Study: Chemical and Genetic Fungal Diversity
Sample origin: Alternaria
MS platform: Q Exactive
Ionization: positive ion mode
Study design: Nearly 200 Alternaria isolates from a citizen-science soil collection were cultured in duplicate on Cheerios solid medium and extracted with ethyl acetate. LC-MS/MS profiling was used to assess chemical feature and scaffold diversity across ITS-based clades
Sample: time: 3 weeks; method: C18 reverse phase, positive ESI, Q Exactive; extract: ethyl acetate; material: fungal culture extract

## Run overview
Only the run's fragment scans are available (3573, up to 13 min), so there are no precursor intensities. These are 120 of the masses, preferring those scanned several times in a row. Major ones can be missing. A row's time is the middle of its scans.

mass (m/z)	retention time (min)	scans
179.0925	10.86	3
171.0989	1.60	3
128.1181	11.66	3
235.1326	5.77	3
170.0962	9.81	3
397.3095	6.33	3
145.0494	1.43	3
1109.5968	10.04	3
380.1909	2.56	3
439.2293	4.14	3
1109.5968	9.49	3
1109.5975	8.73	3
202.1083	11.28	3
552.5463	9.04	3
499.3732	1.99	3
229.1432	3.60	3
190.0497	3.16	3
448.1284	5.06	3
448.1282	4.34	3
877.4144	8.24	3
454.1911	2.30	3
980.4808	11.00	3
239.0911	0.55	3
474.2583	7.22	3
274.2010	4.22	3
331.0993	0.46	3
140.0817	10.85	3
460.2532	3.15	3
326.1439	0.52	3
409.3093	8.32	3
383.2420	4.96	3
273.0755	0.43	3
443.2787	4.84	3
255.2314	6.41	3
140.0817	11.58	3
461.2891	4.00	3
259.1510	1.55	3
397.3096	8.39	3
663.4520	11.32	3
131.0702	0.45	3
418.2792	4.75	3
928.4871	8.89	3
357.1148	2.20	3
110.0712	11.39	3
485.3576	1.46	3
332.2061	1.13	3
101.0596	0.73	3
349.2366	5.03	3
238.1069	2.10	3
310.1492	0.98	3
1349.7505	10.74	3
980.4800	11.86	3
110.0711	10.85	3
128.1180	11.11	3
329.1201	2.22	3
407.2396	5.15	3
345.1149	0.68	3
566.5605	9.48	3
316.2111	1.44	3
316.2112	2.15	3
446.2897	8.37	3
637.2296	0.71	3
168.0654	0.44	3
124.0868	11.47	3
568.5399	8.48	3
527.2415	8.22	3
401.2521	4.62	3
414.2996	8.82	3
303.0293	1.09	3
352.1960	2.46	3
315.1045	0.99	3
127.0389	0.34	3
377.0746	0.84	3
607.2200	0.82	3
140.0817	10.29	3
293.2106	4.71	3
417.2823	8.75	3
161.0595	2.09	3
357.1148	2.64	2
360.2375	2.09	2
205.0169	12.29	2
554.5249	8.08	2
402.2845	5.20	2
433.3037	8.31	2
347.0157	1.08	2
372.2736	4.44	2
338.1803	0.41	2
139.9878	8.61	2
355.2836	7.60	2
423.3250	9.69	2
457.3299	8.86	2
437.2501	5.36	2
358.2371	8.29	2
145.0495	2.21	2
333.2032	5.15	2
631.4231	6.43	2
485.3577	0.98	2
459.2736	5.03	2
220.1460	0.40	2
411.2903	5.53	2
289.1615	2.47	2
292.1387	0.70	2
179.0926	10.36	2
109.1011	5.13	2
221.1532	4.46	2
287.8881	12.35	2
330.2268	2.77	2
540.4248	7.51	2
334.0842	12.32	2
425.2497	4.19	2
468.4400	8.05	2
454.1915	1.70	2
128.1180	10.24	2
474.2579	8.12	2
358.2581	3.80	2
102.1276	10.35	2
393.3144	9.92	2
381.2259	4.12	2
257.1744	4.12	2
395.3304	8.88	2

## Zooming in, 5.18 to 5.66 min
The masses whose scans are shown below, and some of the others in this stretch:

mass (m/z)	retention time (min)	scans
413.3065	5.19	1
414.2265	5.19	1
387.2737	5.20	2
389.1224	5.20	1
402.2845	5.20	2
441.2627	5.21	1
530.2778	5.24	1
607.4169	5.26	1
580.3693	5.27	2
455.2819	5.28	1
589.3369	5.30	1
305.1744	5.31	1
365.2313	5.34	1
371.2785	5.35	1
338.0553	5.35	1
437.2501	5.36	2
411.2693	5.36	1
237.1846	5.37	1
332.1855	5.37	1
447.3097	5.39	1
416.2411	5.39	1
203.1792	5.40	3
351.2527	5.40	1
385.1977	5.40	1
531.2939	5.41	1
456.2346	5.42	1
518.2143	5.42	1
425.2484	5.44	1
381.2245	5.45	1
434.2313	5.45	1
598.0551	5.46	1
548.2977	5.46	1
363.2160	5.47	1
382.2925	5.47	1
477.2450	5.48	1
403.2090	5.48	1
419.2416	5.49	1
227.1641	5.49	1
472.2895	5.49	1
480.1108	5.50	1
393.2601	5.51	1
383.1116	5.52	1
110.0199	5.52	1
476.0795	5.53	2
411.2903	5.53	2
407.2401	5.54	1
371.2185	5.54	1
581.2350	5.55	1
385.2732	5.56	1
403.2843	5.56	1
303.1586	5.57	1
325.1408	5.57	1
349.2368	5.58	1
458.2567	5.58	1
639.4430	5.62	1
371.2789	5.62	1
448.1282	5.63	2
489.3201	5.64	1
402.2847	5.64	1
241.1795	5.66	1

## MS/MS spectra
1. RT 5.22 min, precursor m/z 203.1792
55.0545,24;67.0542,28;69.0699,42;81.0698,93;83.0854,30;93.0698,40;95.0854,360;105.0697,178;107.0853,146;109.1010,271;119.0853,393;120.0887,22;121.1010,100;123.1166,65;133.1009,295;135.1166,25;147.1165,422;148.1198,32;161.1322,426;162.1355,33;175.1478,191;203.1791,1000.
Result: Ion formula C15H23+; adduct and structure open.
Assigned peaks: 55.0545 C4H7+; 67.0542 C5H7+; 69.0699 C5H9+; 81.0698 C6H9+; 83.0854 C6H11+; 93.0698 C7H9+; 95.0854 C7H11+; 105.0697 C8H9+ (C7H14 lost); 107.0853 C8H11+ (C7H12 lost); 109.1010 C8H13+ (C7H10 lost); 119.0853 C9H11+ (C6H12 lost); 123.1166 C9H15+ (C6H8 lost); 133.1009 C10H13+ (C5H10 lost); 135.1166 C10H15+ (C5H8 lost); 147.1165 C11H15+ (C4H8 lost); 161.1322 C12H17+ (C3H6 lost); 175.1478 C13H19+ (C2H4 lost); 203.1791 C15H23+ precursor

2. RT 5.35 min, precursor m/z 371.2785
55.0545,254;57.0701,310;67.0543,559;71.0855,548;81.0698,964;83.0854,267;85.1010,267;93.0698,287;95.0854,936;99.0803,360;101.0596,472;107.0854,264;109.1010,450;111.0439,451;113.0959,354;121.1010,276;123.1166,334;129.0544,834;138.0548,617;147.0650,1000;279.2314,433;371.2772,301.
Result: Likely formula C21H38O5 ([M+H]+, ion C21H39O5+).
Assigned peaks: 55.0545 C4H7+; 57.0701 C4H9+; 67.0543 C5H7+; 71.0855 C5H11+; 81.0698 C6H9+; 83.0854 C6H11+; 85.1010 C6H13+; 93.0698 C7H9+; 95.0854 C7H11+; 99.0803 C6H11O+; 101.0596 C5H9O2+; 107.0854 C8H11+; 109.1010 C8H13+; 111.0439 C6H7O2+; 113.0959 C7H13O+; 123.1166 C9H15+; 129.0544 C6H9O3+; 147.0650 C6H11O4+; 279.2314 C18H31O2+ (C3H8O3 lost); 371.2772 C21H39O5+ precursor

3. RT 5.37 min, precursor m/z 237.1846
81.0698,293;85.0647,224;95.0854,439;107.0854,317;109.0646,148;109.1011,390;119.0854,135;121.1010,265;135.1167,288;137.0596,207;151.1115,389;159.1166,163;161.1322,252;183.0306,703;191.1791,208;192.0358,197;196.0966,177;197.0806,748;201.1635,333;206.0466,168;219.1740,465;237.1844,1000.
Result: Ion formula C15H25O2+; adduct and structure open.
Assigned peaks: 81.0698 C6H9+; 85.0647 C5H9O+; 95.0854 C7H11+; 107.0854 C8H11+; 109.0646 C7H9O+; 109.1011 C8H13+; 119.0854 C9H11+; 135.1167 C10H15+; 137.0596 C8H9O2+; 151.1115 C10H15O+ (C5H10O lost); 159.1166 C12H15+; 161.1322 C12H17+ (C3H8O2 lost); 191.1791 C14H23+ (CH2O2 lost); 201.1635 C15H21+ (2 H2O lost); 219.1740 C15H23O+ (H2O lost); 237.1844 C15H25O2+ precursor

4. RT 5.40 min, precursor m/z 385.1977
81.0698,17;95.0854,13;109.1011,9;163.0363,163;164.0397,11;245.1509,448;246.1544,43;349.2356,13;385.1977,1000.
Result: Likely formula C21H30O5 ([M+Na]+, ion C21H30NaO5+).
Candidates for C21H30O5 [M+Na]+, with the chance of each: Talarolutin A, CC1CC(=O)C2=C(O1)OC1(C)CCC3C(C)(C)C(O)CC(=O)C3(C)C1C2: 6%; CC1CC(=O)C2=C(O1)OC1(C)CCC3(O)C(C)(C)CCC(=O)C3(C)C1C2: 4%; none of these: 90%
Assigned peaks: 163.0363 C7H8NaO3+; 245.1509 C14H22NaO2+; 385.1977 C21H30NaO5+ precursor

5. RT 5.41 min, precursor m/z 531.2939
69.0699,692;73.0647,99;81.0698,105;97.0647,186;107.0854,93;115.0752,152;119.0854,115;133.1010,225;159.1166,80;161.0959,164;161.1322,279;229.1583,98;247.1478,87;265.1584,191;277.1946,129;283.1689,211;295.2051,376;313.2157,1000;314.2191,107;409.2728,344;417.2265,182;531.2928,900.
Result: Best ion formula, uncertain: C30H43O8+.
Assigned peaks: 69.0699 C5H9+; 73.0647 C4H9O+; 81.0698 C6H9+; 97.0647 C6H9O+; 107.0854 C8H11+; 115.0752 C6H11O2+; 119.0854 C9H11+; 133.1010 C10H13+; 159.1166 C12H15+; 161.0959 C11H13O+; 161.1322 C12H17+; 229.1583 C16H21O+; 247.1478 C19H19+; 265.1584 C19H21O+; 277.1946 C21H25+; 283.1689 C19H23O2+; 295.2051 C21H27O+; 313.2157 C21H29O2+; 409.2728 C27H37O3+; 417.2265 C24H33O6+; 531.2928 C30H43O8+ precursor

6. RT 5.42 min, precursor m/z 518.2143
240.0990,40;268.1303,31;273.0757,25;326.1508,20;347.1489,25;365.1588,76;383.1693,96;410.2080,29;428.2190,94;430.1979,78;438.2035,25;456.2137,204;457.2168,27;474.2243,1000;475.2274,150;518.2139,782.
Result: Likely formula C28H33NO7 ([M+Na]+, ion C28H33NNaO7+). Class: Cytochalasans.
Assigned peaks: 240.0990 C13H15NNaO2+; 365.1588 C19H25O7+; 428.2190 C26H31NNaO3+ (C2H2O4 lost); 430.1979 C25H29NNaO4+ (C3H4O3 lost); 456.2137 C27H31NNaO4+ (CH2O3 lost); 474.2243 C27H33NNaO5+ (CO2 lost); 518.2139 C28H33NNaO7+ precursor

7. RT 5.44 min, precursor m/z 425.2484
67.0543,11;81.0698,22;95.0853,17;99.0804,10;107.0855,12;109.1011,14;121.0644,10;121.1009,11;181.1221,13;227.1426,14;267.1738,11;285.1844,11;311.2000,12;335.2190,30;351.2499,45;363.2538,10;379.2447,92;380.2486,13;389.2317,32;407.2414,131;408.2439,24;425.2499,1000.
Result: Low-mass fragments fit 121.0644 C8H9O+, 109.1011 C8H13+, 107.0855 C8H11+, 99.0804 C6H11O+, 95.0853 C7H11+, 81.0698 C6H9+, 67.0543 C5H7+. Formula: undetermined. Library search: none.

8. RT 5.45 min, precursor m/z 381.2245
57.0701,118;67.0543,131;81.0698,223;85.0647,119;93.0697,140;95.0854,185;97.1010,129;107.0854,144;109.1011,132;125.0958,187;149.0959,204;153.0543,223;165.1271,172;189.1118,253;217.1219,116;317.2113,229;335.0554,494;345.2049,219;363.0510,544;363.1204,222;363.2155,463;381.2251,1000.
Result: Best ion formula, uncertain: C19H34NaO6+. Another ion of the same compound would help confirm this.
Assigned peaks: 57.0701 C4H9+; 67.0543 C5H7+; 81.0698 C6H9+; 85.0647 C5H9O+; 93.0697 C7H9+; 95.0854 C7H11+; 97.1010 C7H13+; 107.0854 C8H11+; 109.1011 C8H13+; 125.0958 C8H13O+; 149.0959 C10H13O+; 153.0543 C8H9O3+; 165.1271 C11H17O+; 189.1118 C9H17O4+; 381.2251 C19H34NaO6+ precursor

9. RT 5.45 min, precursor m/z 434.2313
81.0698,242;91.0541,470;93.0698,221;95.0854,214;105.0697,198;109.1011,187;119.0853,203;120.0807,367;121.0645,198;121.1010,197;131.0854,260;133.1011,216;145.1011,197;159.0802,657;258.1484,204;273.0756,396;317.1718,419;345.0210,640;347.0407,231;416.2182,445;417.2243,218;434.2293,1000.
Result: Low-mass fragments fit 145.1011 C11H13+, 133.1011 C10H13+, 131.0854 C10H11+, 121.0645 C8H9O+, 120.0807 C8H10N+, 119.0853 C9H11+, 109.1011 C8H13+, 105.0697 C8H9+, 95.0854 C7H11+, 93.0698 C7H9+, 91.0541 C7H7+, 81.0698 C6H9+. Commonly read as 120.0807 (phenylalanine immonium), 91.0541 (benzyl or tropylium), though other structures fit. Formula: undetermined. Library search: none.

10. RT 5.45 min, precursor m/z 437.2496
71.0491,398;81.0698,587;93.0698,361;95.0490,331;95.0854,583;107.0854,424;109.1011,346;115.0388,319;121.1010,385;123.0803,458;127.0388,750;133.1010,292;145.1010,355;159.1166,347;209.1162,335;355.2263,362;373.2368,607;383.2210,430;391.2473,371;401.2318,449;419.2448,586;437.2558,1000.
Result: Low-mass fragments fit 159.1166 C12H15+, 145.1010 C11H13+, 133.1010 C10H13+, 127.0388 C6H7O3+, 123.0803 C8H11O+, 115.0388 C5H7O3+, 109.1011 C8H13+, 107.0854 C8H11+, 95.0854 C7H11+, 95.0490 C6H7O+, 93.0698 C7H9+, 81.0698 C6H9+, 71.0491 C4H7O+. Formula: undetermined. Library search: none.

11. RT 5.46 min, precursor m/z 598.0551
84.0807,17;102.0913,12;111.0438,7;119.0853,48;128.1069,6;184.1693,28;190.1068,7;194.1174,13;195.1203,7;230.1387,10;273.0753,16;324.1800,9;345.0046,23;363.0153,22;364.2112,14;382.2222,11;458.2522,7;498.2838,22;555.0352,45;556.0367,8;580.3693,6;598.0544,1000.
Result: Low-mass fragments fit 128.1069 C7H14NO+, 119.0853 C9H11+, 111.0438 C6H7O2+, 102.0913 C5H12NO+, 84.0807 C5H10N+. Commonly read as 84.0807 (lysine or pipecolate immonium), though other structures fit. Formula: undetermined. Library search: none.

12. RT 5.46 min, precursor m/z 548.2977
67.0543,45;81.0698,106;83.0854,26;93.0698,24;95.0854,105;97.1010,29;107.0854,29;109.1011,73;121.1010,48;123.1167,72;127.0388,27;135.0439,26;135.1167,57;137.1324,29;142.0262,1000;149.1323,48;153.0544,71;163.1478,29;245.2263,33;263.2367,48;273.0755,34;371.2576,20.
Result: [M+H]+ of C26H46NO9P; best candidate, uncertain: AKML D, CC1CCCC=CCCCCCCCCC(O)C(O)C2OC2C(OP(=O)(O)OCCN)CC=CC(=O)O1.
Candidates for C26H46NO9P [M+H]+, with the chance of each: AKML D, CC1CCCC=CCCCCCCCCC(O)C(O)C2OC2C(OP(=O)(O)OCCN)CC=CC(=O)O1: 67%; none of these: 33%
Assigned peaks: 67.0543 C5H7+; 81.0698 C6H9+; 95.0854 C7H11+; 109.1011 C8H13+; 123.1167 C9H15+; 135.1167 C10H15+; 142.0262 C2H9NO4P+; 149.1323 C11H17+; 153.0544 C8H9O3+; 263.2367 C18H31O+

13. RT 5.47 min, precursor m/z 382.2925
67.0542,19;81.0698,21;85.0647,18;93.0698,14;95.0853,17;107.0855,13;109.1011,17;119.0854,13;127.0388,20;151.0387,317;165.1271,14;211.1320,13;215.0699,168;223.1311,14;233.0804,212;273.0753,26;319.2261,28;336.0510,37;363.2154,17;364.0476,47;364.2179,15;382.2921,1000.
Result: Ion formula C20H41NNaO4+; adduct and structure open. Another ion of the same compound would help confirm this.

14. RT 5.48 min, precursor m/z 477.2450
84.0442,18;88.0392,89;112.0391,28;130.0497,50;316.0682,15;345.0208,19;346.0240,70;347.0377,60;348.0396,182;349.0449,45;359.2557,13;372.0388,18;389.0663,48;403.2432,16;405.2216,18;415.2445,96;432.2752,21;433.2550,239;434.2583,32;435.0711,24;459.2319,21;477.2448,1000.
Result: Best ion formula, uncertain: C24H38NaO8+. This scan alone may not settle the call.

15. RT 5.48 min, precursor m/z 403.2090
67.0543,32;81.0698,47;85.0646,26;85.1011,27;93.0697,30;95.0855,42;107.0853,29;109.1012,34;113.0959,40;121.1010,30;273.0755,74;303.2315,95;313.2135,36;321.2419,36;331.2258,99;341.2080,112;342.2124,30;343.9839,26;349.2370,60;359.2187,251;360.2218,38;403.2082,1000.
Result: Best ion formula, uncertain: C21H32NaO6+.
Assigned peaks: 67.0543 C5H7+; 81.0698 C6H9+; 85.0646 C5H9O+; 85.1011 C6H13+; 93.0697 C7H9+; 95.0855 C7H11+; 107.0853 C8H11+; 109.1012 C8H13+; 113.0959 C7H13O+; 313.2135 C19H30NaO2+ (C2H2O4 lost); 341.2080 C20H30NaO3+ (CH2O3 lost); 359.2187 C20H32NaO4+ (CO2 lost); 403.2082 C21H32NaO6+ precursor

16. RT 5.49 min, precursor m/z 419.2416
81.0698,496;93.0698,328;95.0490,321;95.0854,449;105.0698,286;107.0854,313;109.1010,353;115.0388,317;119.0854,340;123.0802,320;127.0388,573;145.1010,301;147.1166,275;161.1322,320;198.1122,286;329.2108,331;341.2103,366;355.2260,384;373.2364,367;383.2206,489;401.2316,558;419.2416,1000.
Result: Ion formula C24H35O6+; adduct and structure open.
Assigned peaks: 81.0698 C6H9+; 93.0698 C7H9+; 95.0490 C6H7O+; 95.0854 C7H11+; 105.0698 C8H9+; 107.0854 C8H11+; 109.1010 C8H13+; 115.0388 C5H7O3+; 119.0854 C9H11+; 123.0802 C8H11O+; 127.0388 C6H7O3+; 145.1010 C11H13+; 147.1166 C11H15+; 161.1322 C12H17+; 329.2108 C21H29O3+ (C3H6O3 lost); 341.2103 C22H29O3+ (C2H6O3 lost); 355.2260 C23H31O3+ (CH2O2 + H2O lost); 373.2364 C23H33O4+ (CH2O2 lost); 383.2206 C24H31O4+ (2 H2O lost); 401.2316 C24H33O5+ (H2O lost); 419.2416 C24H35O6+ precursor

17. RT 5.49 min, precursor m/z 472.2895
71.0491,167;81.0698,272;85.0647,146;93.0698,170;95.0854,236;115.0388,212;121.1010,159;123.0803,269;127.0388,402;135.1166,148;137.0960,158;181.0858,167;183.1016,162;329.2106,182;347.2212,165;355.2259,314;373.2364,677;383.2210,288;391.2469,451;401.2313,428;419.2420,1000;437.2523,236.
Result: Likely formula C24H38O8 ([M+NH4]+, ion C24H42NO8+).
Assigned peaks: 71.0491 C4H7O+; 81.0698 C6H9+; 85.0647 C5H9O+; 93.0698 C7H9+; 95.0854 C7H11+; 115.0388 C5H7O3+; 123.0803 C8H11O+; 127.0388 C6H7O3+; 135.1166 C10H15+; 137.0960 C9H13O+; 181.0858 C10H13O3+; 183.1016 C10H15O3+; 329.2106 C21H29O3+; 347.2212 C21H31O4+; 355.2259 C23H31O3+; 373.2364 C23H33O4+; 383.2210 C24H31O4+; 391.2469 C23H35O5+; 401.2313 C24H33O5+; 419.2420 C24H35O6+ (2 H2O + NH3 lost); 437.2523 C24H37O7+ (H2O + NH3 lost)

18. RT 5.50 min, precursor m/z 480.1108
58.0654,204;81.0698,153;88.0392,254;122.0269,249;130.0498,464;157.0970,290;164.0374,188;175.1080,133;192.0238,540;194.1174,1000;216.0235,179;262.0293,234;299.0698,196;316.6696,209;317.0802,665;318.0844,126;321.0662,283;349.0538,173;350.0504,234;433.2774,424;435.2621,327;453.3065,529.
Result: Low-mass fragments fit 157.0970 C7H13N2O2+, 130.0498 C5H8NO3+, 88.0392 C3H6NO2+, 81.0698 C6H9+, 58.0654 C3H8N+. Formula: undetermined. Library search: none.

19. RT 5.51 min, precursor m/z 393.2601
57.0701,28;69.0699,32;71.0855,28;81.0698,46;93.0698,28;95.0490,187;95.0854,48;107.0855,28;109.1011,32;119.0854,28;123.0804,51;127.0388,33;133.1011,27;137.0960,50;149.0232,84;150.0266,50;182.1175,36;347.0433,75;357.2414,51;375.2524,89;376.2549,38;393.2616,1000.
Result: Best ion formula, uncertain: C21H38NaO5+. The call may need more than this one scan.
Assigned peaks: 57.0701 C4H9+; 69.0699 C5H9+; 71.0855 C5H11+; 81.0698 C6H9+; 93.0698 C7H9+; 95.0490 C6H7O+; 95.0854 C7H11+; 107.0855 C8H11+; 109.1011 C8H13+; 119.0854 C9H11+; 123.0804 C8H11O+; 127.0388 C6H7O3+; 133.1011 C10H13+; 137.0960 C9H13O+; 393.2616 C21H38NaO5+ precursor

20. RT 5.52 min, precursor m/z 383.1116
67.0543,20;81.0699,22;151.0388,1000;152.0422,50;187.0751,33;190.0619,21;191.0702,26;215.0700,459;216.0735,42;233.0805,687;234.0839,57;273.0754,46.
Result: [M+H]+ of C21H18O7; best candidate, uncertain: mitorubrin, CC=CC1=CC2=CC(=O)C(C)(OC(=O)c3c(C)cc(O)cc3O)C(=O)C2=CO1.
Candidates, with the chance of each: mitorubrin, CC=CC1=CC2=CC(=O)C(C)(OC(=O)c3c(C)cc(O)cc3O)C(=O)C2=CO1 as [M+H]+: 55%; Purpurquinone C, CC=CC1=CC2=CC(=O)C(C)(OC(=O)c3c(C)cc(O)cc3O)C(=O)C2(O)CO1 as [M+H-H2O]+: 3%; Talaraculone F, Cc1cc(O)cc(O)c1C(=O)OC1C2=COC(C=CCO)=CC2=CC(=O)C1(C)O as [M+H-H2O]+: 3%; none of these: 39%
Assigned peaks: 151.0388 C8H7O3+; 215.0700 C13H11O3+; 233.0805 C13H13O4+; 273.0754 C15H13O5+

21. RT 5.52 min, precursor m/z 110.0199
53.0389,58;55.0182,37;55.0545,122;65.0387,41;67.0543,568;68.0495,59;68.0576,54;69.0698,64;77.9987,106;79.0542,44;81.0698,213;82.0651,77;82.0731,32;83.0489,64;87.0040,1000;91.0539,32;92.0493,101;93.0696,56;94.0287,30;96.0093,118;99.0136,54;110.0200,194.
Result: Formula: undetermined. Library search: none.

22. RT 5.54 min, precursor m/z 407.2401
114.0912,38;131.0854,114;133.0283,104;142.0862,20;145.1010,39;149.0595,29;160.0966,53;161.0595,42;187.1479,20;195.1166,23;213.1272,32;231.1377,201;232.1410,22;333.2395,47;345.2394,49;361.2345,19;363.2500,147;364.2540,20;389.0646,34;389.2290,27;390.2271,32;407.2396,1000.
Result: Best ion formula, uncertain: C21H36NaO6+. This scan alone may not settle the call.
Assigned peaks: 131.0854 C10H11+; 133.0283 C8H5O2+; 145.1010 C11H13+; 149.0595 C9H9O2+; 161.0595 C10H9O2+; 187.1479 C14H19+; 195.1166 C15H15+; 213.1272 C15H17O+; 333.2395 C19H34NaO3+ (C2H2O3 lost); 345.2394 C20H34NaO3+ (CH2O3 lost); 361.2345 C20H34NaO4+ (CH2O2 lost); 363.2500 C20H36NaO4+ (CO2 lost); 389.2290 C21H34NaO5+ (H2O lost); 407.2396 C21H36NaO6+ precursor

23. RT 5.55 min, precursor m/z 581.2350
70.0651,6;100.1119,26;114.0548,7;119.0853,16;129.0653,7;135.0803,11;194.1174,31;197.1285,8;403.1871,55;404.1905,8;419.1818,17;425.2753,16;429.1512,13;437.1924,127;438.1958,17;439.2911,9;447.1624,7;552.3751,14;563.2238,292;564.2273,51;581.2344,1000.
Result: Best ion formula, uncertain: C30H38NaO10+.
Assigned peaks: 119.0853 C9H11+; 403.1871 C24H28NaO4+; 419.1818 C24H28NaO5+; 429.1512 C21H26NaO8+; 437.1924 C24H30NaO6+; 563.2238 C30H36NaO9+ (H2O lost); 581.2344 C30H38NaO10+ precursor

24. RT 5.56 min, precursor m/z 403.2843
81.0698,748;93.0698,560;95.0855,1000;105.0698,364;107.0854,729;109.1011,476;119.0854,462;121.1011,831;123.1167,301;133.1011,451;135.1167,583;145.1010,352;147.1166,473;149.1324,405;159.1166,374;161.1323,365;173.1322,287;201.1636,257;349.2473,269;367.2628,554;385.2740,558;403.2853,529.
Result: [M+H]+ of C25H38O4; best candidate, uncertain: terpestacin, CC1=CCC2(C)C(=O)C(O)=C(C(C)CO)C2CC=C(C)C(O)CCC(C)=CCC1.
Candidates for C25H38O4 [M+H]+, with the chance of each: terpestacin, CC1=CCC2(C)C(=O)C(O)=C(C(C)CO)C2CC=C(C)C(O)CCC(C)=CCC1: 51%; none of these: 49%
Assigned peaks: 81.0698 C6H9+; 93.0698 C7H9+; 95.0855 C7H11+; 105.0698 C8H9+; 107.0854 C8H11+; 109.1011 C8H13+; 119.0854 C9H11+; 123.1167 C9H15+; 133.1011 C10H13+; 135.1167 C10H15+; 145.1010 C11H13+; 147.1166 C11H15+; 149.1324 C11H17+; 159.1166 C12H15+; 161.1323 C12H17+; 173.1322 C13H17+; 201.1636 C15H21+; 367.2628 C25H35O2+ (2 H2O lost); 385.2740 C25H37O3+ (H2O lost); 403.2853 C25H39O4+ precursor

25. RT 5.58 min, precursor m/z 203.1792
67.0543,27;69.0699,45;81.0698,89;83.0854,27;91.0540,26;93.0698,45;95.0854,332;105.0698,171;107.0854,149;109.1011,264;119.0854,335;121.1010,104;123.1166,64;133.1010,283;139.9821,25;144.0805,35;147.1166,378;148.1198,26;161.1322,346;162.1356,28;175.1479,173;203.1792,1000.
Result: Ion formula C15H23+; adduct and structure open.
Assigned peaks: 67.0543 C5H7+; 69.0699 C5H9+; 81.0698 C6H9+; 83.0854 C6H11+; 91.0540 C7H7+; 93.0698 C7H9+; 95.0854 C7H11+; 105.0698 C8H9+ (C7H14 lost); 107.0854 C8H11+ (C7H12 lost); 109.1011 C8H13+ (C7H10 lost); 119.0854 C9H11+ (C6H12 lost); 123.1166 C9H15+ (C6H8 lost); 133.1010 C10H13+ (C5H10 lost); 147.1166 C11H15+ (C4H8 lost); 161.1322 C12H17+ (C3H6 lost); 175.1479 C13H19+ (C2H4 lost); 203.1792 C15H23+ precursor

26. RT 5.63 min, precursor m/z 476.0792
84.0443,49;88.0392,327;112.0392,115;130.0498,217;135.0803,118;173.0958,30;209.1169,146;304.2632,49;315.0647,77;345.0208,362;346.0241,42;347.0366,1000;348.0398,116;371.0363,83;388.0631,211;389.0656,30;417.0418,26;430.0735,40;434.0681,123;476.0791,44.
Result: Precursor loses C2H2O to 434.0681, C5H7NO3 to 347.0366. Tentative formulas, best first: C25H18NO7S+ 0.85. If right, neutral C25H17NO7S, [M+H]+. If C25H18NO7S+: assigned product ions: 434.0681 C23H16NO6S+, 430.0735 C24H16NO5S+, 388.0631 C22H14NO4S+, 347.0366 C20H11O4S+, 315.0647 C20H11O4+, 130.0498 C5H8NO3+, 112.0392 C5H6NO2+, 88.0392 C3H6NO2+, 84.0443 C4H6NO+. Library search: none.

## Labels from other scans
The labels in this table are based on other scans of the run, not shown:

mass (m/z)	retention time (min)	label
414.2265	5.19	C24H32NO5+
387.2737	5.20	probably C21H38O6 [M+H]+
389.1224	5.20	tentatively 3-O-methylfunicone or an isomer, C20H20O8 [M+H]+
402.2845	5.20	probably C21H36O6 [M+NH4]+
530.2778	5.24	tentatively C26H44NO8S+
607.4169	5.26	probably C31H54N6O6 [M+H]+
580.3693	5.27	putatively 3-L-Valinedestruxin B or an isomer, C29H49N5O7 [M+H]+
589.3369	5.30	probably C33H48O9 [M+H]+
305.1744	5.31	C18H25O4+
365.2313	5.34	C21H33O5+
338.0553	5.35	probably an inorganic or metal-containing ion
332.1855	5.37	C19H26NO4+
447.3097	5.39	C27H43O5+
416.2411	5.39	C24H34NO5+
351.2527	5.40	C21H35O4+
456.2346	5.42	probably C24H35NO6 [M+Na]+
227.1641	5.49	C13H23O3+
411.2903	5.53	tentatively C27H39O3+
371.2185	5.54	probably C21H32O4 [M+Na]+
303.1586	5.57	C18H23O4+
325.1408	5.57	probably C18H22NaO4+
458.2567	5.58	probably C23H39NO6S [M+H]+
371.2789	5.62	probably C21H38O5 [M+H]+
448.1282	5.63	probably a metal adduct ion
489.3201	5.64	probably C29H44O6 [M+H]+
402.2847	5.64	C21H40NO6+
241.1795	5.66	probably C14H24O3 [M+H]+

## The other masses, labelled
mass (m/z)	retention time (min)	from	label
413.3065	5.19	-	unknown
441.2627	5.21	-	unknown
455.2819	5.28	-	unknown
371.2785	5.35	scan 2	probably C21H38O5 [M+H]+
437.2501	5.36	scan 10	unknown
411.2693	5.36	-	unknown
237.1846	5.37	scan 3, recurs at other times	C15H25O2+ (perhaps background, or a peak's tail)
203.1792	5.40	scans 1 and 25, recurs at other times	C15H23+ (perhaps background, or a peak's tail)
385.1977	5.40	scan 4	probably C21H30O5 [M+Na]+
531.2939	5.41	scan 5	tentatively C30H43O8+
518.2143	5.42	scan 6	probably C28H33NO7 [M+Na]+
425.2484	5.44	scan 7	unknown
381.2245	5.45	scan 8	tentatively C19H34NaO6+
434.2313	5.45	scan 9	unknown
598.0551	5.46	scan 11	unknown
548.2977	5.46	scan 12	tentatively AKML D, C26H46NO9P [M+H]+
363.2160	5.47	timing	probably [M+H]+ of the molecule that gives 385.1977 (C21H30O5)
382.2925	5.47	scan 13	probably C20H41NNaO4+
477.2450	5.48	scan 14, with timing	probably [M+Na]+ of the molecule that gives 472.2895 (C24H38O8)
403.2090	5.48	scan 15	tentatively C21H32NaO6+
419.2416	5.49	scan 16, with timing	probably [M+H-2H2O]+ of the molecule that gives 472.2895 (C24H38O8)
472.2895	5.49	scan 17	probably C24H38O8 [M+NH4]+
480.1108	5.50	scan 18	unknown
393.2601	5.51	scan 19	tentatively C21H38NaO5+
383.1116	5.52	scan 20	tentatively mitorubrin, C21H18O7 [M+H]+
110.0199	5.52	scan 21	unknown
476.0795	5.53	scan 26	unknown
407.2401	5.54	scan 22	tentatively C21H36NaO6+
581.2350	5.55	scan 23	tentatively C30H38NaO10+
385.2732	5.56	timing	probably [M+H-H2O]+ of the molecule that gives 403.2843 (tentatively terpestacin)
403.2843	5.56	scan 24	tentatively terpestacin, C25H38O4 [M+H]+
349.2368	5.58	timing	probably [M+H]+ of the molecule that gives 371.2185 (C21H32O4)
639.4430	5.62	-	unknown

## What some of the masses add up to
- At 5.40 min, 2 masses probably come from one molecule, C21H30O5: 385.1977 [M+Na]+ and 363.2160 [M+H]+.
- At 5.49 min, 3 masses probably come from one molecule, C24H38O8: 472.2895 [M+NH4]+, 477.2450 [M+Na]+ and 419.2416 [M+H-2H2O]+.
- At 5.54 min, 2 masses probably come from one molecule, C21H32O4: 371.2185 [M+Na]+ and 349.2368 [M+H]+.
- At 5.56 min, 2 masses probably come from one molecule, tentatively terpestacin (C25H38O4): 403.2843 [M+H]+ and 385.2732 [M+H-H2O]+.